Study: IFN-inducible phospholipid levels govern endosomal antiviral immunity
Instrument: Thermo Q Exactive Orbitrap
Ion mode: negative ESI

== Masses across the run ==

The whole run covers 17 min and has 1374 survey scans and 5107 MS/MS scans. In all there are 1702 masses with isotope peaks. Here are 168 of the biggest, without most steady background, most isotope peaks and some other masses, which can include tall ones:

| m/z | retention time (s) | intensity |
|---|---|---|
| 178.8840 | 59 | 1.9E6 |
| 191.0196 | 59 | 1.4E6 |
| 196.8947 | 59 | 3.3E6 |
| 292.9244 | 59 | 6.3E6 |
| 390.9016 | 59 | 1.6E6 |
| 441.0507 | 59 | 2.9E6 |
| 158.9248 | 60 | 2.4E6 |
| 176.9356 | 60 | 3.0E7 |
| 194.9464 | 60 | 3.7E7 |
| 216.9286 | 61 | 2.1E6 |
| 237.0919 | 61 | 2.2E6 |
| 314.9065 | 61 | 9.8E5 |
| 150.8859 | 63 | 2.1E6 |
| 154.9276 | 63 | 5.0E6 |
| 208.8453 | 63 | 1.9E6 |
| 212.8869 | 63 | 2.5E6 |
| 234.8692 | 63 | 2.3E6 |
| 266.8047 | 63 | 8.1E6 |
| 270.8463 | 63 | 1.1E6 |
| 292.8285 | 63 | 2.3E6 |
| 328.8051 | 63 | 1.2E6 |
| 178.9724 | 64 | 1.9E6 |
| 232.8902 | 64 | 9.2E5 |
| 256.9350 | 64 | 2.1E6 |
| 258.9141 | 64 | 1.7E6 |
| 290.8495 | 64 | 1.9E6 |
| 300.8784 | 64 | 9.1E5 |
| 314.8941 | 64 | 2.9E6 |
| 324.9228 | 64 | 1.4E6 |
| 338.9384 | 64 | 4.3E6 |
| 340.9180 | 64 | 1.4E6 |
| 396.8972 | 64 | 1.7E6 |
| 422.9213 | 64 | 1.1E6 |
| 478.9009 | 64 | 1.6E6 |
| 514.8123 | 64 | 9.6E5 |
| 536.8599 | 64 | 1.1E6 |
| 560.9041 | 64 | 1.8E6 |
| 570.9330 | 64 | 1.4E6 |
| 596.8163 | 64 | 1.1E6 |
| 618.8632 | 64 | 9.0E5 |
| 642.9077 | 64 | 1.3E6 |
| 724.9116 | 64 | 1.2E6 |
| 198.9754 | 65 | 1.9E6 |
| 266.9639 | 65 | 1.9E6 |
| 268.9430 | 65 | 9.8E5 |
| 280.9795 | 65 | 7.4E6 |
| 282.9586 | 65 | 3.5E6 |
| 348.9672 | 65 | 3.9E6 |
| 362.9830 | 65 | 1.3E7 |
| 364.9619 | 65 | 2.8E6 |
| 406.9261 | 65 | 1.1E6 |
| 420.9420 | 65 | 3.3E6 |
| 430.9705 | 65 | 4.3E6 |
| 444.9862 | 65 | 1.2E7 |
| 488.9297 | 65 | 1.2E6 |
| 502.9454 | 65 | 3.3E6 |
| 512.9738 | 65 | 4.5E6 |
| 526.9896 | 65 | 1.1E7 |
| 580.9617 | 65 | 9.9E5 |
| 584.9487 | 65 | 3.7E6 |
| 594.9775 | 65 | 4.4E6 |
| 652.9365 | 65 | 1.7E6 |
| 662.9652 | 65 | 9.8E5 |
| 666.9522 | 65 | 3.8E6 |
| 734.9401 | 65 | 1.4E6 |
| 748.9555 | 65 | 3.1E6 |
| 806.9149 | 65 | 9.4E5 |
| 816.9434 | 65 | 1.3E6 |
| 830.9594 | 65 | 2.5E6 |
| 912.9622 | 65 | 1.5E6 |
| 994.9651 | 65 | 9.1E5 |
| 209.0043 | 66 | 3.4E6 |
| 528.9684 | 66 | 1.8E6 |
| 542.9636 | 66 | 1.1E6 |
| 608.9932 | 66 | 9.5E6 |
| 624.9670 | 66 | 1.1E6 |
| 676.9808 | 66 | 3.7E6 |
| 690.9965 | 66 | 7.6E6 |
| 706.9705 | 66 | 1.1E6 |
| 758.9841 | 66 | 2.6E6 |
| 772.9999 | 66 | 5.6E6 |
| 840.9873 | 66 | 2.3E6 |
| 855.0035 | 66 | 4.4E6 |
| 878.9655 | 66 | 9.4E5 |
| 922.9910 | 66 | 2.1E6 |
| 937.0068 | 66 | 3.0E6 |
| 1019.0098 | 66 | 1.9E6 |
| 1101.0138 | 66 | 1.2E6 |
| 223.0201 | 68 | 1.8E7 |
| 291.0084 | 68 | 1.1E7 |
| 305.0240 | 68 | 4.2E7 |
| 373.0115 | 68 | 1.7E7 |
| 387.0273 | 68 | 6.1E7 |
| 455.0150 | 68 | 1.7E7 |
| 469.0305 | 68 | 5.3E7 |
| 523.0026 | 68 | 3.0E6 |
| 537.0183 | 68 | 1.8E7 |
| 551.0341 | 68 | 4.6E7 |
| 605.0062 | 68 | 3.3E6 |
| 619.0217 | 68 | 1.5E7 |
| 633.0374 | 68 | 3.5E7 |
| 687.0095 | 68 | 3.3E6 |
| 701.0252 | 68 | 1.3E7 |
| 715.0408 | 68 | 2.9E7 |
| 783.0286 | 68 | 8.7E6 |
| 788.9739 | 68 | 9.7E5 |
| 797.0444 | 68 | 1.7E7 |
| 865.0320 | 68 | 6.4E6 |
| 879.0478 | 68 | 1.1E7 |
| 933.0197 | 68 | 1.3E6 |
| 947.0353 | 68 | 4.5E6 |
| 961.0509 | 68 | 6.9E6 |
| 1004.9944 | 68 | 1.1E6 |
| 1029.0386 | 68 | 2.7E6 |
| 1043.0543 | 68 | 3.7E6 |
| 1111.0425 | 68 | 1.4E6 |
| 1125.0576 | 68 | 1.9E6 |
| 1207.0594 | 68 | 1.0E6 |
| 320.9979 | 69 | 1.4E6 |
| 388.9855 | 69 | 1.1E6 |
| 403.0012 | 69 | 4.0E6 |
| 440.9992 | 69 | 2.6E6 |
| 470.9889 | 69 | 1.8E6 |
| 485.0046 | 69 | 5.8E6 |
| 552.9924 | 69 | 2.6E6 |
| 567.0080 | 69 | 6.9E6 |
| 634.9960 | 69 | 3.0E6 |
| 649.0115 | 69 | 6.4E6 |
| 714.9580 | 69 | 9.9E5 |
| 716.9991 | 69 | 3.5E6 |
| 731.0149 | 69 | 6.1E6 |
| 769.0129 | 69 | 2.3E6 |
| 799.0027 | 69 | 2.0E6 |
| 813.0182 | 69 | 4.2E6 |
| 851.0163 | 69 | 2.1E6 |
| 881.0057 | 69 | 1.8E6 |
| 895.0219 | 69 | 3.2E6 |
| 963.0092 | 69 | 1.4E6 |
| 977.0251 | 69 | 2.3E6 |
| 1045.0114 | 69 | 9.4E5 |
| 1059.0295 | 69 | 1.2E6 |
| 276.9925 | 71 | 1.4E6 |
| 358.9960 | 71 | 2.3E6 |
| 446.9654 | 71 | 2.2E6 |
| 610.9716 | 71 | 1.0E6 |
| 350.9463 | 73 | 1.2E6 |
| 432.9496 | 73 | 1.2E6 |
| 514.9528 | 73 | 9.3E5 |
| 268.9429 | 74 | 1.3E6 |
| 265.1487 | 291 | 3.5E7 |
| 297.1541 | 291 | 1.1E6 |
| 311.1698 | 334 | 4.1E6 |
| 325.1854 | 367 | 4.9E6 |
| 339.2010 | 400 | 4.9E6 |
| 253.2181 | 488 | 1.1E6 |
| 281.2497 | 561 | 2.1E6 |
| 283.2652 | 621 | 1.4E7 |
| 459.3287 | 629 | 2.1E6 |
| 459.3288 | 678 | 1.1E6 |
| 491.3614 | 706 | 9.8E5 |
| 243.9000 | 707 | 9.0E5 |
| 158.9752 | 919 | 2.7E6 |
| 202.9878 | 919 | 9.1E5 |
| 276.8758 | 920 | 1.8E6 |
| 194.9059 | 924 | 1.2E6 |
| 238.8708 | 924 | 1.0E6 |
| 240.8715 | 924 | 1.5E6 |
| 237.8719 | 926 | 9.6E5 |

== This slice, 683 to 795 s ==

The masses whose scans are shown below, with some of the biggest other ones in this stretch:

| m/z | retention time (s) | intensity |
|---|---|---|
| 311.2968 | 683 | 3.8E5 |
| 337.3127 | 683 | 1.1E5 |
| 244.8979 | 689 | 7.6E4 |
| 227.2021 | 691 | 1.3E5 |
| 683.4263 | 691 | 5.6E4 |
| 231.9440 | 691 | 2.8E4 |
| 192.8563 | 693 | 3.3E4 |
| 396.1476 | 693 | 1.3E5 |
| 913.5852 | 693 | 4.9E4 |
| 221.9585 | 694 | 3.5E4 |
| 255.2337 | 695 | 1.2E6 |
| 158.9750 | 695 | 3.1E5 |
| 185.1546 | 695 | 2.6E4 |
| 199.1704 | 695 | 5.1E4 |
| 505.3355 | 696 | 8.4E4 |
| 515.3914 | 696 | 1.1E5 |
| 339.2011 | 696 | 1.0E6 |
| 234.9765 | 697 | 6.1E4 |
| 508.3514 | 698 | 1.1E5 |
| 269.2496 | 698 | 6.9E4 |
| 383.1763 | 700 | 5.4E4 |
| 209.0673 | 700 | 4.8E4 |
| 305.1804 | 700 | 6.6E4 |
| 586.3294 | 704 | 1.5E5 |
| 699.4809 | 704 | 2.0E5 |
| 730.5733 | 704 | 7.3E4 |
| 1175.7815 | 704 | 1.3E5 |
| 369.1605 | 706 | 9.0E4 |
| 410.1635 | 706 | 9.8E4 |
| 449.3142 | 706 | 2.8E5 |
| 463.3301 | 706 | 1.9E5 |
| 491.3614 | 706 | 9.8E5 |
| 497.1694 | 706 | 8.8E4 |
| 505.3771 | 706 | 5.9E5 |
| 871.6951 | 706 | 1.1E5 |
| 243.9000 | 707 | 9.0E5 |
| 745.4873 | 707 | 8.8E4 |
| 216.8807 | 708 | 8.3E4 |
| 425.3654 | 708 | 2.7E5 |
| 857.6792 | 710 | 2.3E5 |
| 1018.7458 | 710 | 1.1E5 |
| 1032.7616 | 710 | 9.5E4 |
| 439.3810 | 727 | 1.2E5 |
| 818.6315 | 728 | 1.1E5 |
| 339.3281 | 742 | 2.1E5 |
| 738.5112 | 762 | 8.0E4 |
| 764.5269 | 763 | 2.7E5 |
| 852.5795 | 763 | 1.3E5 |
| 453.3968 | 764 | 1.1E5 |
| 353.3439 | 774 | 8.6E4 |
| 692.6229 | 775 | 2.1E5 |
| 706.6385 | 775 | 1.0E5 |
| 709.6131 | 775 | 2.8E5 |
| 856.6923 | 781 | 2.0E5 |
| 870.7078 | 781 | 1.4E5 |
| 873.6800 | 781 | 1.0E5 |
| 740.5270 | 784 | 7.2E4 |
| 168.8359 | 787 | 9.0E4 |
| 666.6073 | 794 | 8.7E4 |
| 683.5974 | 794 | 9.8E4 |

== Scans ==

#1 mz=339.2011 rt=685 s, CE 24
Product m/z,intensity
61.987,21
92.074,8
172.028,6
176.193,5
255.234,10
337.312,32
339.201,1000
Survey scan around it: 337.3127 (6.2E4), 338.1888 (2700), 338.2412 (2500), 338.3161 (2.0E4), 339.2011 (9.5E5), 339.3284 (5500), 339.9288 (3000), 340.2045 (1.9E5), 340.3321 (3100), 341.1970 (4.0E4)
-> Best ion formula, uncertain: C19H31O3S-. This scan alone may not settle the call.

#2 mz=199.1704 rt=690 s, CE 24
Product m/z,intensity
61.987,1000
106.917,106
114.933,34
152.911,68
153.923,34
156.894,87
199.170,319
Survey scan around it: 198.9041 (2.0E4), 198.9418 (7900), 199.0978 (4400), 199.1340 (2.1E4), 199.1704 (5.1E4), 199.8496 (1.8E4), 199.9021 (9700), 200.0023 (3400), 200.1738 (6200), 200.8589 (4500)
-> Likely inorganic or metal-containing ion. The spectrum may be mixed.

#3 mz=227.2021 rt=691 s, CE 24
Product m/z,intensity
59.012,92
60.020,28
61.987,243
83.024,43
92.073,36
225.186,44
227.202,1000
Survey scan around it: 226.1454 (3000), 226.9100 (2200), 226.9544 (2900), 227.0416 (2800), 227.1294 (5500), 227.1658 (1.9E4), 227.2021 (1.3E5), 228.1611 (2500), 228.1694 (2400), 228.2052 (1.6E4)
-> Best ion formula, uncertain: C14H27O2-. May be an in-source fragment.

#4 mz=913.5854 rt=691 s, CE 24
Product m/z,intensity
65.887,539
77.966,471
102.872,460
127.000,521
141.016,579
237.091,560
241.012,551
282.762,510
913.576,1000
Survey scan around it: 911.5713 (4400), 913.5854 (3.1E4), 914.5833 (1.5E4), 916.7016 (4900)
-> Best ion formula, uncertain: C49H86O13P-. Some main peaks are unassigned, so the spectrum may be mixed.

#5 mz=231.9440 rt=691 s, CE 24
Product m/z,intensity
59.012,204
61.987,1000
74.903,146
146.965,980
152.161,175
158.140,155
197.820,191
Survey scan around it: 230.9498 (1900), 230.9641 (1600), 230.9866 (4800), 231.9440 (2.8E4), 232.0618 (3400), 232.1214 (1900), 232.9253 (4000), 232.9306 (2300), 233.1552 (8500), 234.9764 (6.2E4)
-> Likely inorganic or metal-containing ion.

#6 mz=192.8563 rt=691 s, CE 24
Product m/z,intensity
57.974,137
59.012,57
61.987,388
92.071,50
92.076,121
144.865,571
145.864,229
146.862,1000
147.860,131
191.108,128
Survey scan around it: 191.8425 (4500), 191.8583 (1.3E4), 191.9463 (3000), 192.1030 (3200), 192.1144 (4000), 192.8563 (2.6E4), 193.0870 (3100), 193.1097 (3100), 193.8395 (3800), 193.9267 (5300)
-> Likely inorganic or metal-containing ion.

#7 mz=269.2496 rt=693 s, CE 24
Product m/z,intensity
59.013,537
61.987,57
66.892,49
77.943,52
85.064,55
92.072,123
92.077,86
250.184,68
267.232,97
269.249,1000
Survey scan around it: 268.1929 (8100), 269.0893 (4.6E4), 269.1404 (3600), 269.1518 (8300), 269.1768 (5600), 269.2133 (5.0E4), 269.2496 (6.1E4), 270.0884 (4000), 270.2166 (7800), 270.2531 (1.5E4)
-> Composition C17H33O2-; not identified further.
Peak assignments:
  m/z 59.013 C2H3O2-
  m/z 269.249 C17H33O2- (precursor)

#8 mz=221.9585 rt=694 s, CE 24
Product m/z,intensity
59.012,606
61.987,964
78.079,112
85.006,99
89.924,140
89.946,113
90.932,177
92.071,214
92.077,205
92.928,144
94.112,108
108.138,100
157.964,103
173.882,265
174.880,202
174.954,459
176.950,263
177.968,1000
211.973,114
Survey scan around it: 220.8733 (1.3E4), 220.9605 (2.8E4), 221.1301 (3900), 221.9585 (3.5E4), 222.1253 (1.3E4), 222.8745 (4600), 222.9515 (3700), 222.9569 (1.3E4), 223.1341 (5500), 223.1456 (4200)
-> Likely inorganic or metal-containing ion.

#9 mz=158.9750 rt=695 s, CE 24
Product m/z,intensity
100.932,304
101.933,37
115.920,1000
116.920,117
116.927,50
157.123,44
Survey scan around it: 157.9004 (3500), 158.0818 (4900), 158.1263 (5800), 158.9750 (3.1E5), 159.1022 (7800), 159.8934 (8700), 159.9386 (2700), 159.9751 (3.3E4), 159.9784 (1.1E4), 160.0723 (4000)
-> Likely inorganic or metal-containing ion.

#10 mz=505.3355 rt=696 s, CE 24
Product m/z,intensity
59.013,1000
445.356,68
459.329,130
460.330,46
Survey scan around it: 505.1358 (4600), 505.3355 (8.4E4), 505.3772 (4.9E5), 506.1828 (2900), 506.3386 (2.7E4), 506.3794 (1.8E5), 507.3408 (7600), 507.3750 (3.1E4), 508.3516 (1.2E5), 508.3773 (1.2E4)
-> Not annotated. The spectrum may be mixed.

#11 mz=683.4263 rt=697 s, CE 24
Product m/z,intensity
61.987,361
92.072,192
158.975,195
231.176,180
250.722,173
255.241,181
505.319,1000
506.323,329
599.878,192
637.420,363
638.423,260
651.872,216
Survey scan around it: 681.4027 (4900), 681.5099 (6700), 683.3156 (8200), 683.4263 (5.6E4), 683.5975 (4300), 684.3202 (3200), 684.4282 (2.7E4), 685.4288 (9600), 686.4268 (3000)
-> Precursor loses CH2O2 to 637.420.

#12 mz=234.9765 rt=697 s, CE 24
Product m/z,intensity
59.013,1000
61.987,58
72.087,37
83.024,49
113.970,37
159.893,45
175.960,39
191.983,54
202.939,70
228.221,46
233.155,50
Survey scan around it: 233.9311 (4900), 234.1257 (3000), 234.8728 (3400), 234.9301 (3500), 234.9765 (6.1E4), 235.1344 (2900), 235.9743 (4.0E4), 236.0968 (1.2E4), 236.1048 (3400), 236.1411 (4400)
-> Tentative formulas, best first: C6H4ClN2O6-, score 0.68. Assuming C6H4ClN2O6-: assigned product ions: 83.024 C3H3N2O-, 59.013 C2H3O2-.

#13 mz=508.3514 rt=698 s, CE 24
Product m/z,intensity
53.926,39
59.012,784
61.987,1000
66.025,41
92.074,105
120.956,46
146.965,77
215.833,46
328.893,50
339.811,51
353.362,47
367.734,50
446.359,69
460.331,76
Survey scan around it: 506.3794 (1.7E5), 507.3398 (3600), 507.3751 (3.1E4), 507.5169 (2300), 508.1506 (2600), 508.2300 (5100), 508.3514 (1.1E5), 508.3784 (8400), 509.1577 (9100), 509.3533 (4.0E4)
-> Tentative formulas, best first: C25H50NO9-, score 0.38.

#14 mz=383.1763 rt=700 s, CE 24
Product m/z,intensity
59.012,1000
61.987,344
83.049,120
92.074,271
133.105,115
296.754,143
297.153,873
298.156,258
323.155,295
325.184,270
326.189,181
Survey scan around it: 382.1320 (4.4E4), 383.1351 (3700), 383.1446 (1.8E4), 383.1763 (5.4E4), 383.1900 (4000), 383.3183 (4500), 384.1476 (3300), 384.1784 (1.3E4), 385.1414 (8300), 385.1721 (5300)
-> Tentative formulas, best first: C17H27N4O4S-, score 0.16. Precursor loses C2H4O2 to 323.155.

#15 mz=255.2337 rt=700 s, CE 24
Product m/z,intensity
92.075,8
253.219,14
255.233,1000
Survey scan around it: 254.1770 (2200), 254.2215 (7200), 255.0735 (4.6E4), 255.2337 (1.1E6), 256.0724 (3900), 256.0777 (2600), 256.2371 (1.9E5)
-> Likely formula C16H32O2 ([M-H]-, ion C16H31O2-).

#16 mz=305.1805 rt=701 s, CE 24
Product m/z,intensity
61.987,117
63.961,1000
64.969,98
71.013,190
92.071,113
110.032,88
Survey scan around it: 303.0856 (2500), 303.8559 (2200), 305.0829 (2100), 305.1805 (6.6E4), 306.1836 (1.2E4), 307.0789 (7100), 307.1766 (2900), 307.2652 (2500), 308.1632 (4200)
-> Tentative formulas, best first: C15H29O4S-, score 0.44.

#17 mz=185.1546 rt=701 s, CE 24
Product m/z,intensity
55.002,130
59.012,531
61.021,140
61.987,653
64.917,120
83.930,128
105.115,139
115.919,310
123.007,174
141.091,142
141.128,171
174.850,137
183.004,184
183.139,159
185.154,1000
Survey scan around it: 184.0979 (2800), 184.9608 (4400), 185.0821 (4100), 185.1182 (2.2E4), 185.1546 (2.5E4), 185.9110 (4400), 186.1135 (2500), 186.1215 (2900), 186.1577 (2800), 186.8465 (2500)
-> Unassigned. The spectrum may be mixed.

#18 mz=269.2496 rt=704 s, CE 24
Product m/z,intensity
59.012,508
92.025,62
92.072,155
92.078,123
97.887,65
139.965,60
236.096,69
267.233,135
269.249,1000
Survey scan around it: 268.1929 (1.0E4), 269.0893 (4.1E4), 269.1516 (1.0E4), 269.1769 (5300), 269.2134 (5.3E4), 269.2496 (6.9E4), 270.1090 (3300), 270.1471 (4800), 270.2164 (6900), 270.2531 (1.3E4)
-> Likely formula C17H34O2 ([M-H]-, ion C17H33O2-). The spectrum may be mixed.

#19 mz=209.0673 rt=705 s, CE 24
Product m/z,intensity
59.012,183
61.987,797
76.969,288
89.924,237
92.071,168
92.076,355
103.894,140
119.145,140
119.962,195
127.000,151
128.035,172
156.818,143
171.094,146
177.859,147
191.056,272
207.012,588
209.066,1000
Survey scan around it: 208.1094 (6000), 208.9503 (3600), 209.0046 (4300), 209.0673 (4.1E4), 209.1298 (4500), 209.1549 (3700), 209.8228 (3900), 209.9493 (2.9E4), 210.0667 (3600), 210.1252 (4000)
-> Precursor loses H2O to 191.056.

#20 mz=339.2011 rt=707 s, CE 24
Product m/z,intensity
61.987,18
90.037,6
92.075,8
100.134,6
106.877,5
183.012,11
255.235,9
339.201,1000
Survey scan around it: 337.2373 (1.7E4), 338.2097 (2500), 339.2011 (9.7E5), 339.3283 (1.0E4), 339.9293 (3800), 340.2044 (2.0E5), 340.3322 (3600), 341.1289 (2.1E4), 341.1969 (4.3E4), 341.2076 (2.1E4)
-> Best ion formula, uncertain: C19H31O3S-.

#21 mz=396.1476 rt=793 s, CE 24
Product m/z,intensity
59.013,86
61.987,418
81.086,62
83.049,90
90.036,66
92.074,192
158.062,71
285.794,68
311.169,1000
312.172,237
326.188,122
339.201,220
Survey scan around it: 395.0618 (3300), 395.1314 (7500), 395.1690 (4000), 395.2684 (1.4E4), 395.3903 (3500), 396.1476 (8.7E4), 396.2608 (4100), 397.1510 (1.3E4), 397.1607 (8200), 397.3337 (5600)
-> Not annotated.

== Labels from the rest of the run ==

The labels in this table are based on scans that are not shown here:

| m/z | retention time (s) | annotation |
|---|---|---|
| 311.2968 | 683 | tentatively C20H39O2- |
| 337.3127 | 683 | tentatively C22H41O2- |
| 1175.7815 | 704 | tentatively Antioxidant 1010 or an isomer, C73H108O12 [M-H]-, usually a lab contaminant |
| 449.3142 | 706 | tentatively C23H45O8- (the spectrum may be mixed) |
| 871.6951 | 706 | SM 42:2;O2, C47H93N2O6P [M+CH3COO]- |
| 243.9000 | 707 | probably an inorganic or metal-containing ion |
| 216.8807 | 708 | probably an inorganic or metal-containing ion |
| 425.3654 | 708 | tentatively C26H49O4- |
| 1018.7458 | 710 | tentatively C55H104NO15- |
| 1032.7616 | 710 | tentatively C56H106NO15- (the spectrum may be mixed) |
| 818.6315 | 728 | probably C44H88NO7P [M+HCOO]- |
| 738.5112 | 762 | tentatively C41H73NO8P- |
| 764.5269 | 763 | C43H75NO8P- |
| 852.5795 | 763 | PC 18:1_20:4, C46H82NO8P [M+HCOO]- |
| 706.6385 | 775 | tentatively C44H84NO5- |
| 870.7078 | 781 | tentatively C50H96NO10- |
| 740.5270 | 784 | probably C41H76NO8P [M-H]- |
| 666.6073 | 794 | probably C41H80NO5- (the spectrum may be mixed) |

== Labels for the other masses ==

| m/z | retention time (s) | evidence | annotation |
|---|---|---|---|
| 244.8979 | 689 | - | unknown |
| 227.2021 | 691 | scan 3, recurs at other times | tentatively C14H27O2- (perhaps background, or a peak's tail) |
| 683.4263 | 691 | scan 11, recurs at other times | unknown (perhaps background, or a peak's tail) |
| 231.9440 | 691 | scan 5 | probably an inorganic or metal-containing ion |
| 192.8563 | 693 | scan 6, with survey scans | probably an isotope peak of 190.8592 |
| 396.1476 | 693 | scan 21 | unknown |
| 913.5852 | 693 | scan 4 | tentatively C49H86O13P- (the spectrum may be mixed) |
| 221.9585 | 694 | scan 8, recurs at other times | probably an inorganic or metal-containing ion (perhaps background, or a peak's tail) |
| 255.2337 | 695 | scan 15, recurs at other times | probably C16H32O2 [M-H]- (perhaps background, or a peak's tail) |
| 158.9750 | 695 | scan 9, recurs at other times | probably an inorganic or metal-containing ion (perhaps background, or a peak's tail) |
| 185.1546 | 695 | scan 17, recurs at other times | unknown (perhaps background, or a peak's tail) |
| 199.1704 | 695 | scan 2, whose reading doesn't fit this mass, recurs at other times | unknown (perhaps background, or a peak's tail) |
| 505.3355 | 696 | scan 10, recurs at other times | unknown (perhaps background, or a peak's tail) |
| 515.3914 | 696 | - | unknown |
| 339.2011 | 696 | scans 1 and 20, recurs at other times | tentatively C19H31O3S- (perhaps background, or a peak's tail) |
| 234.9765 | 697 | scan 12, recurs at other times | unknown (perhaps background, or a peak's tail) |
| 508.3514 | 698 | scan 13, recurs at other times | unknown (perhaps background, or a peak's tail) |
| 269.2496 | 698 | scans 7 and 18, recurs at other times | probably C17H34O2 [M-H]- (the spectrum may be mixed) (perhaps background, or a peak's tail) |
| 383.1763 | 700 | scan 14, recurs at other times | unknown (perhaps background, or a peak's tail) |
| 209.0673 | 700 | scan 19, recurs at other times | unknown (perhaps background, or a peak's tail) |
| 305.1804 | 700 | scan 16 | unknown |
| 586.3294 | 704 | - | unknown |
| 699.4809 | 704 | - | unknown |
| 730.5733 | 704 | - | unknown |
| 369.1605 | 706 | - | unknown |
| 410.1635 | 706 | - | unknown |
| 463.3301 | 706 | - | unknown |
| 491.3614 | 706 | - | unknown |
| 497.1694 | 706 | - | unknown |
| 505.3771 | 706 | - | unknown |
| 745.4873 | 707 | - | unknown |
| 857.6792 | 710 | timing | probably [M+HCOO]- of the molecule that gives 871.6951 (SM 42:2;O2) |
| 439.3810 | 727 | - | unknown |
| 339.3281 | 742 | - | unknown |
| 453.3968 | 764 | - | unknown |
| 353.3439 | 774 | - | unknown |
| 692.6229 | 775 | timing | probably [M+HCOO]- of the molecule that gives 706.6385 (tentatively C42H81NO3) |
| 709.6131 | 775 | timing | probably [M+NO3]- of the molecule that gives 706.6385 (tentatively C42H81NO3) |
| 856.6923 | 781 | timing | probably [M+HCOO]- of the molecule that gives 870.7078 (tentatively C48H93NO8) |
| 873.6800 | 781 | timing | probably [M+NO3]- of the molecule that gives 870.7078 (tentatively C48H93NO8) |
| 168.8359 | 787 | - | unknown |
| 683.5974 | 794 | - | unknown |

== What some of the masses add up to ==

- At 706 s, 2 masses probably come from one molecule, SM 42:2;O2 (C47H93N2O6P): 871.6951 [M+CH3COO]- and 857.6792 [M+HCOO]-.
- At 775 s, 3 masses probably come from one molecule, C42H81NO3: 706.6385 [M+CH3COO]-, 692.6229 [M+HCOO]- and 709.6131 [M+NO3]-.
- At 781 s, 3 masses probably come from one molecule, C48H93NO8: 870.7078 [M+CH3COO]-, 856.6923 [M+HCOO]- and 873.6800 [M+NO3]-.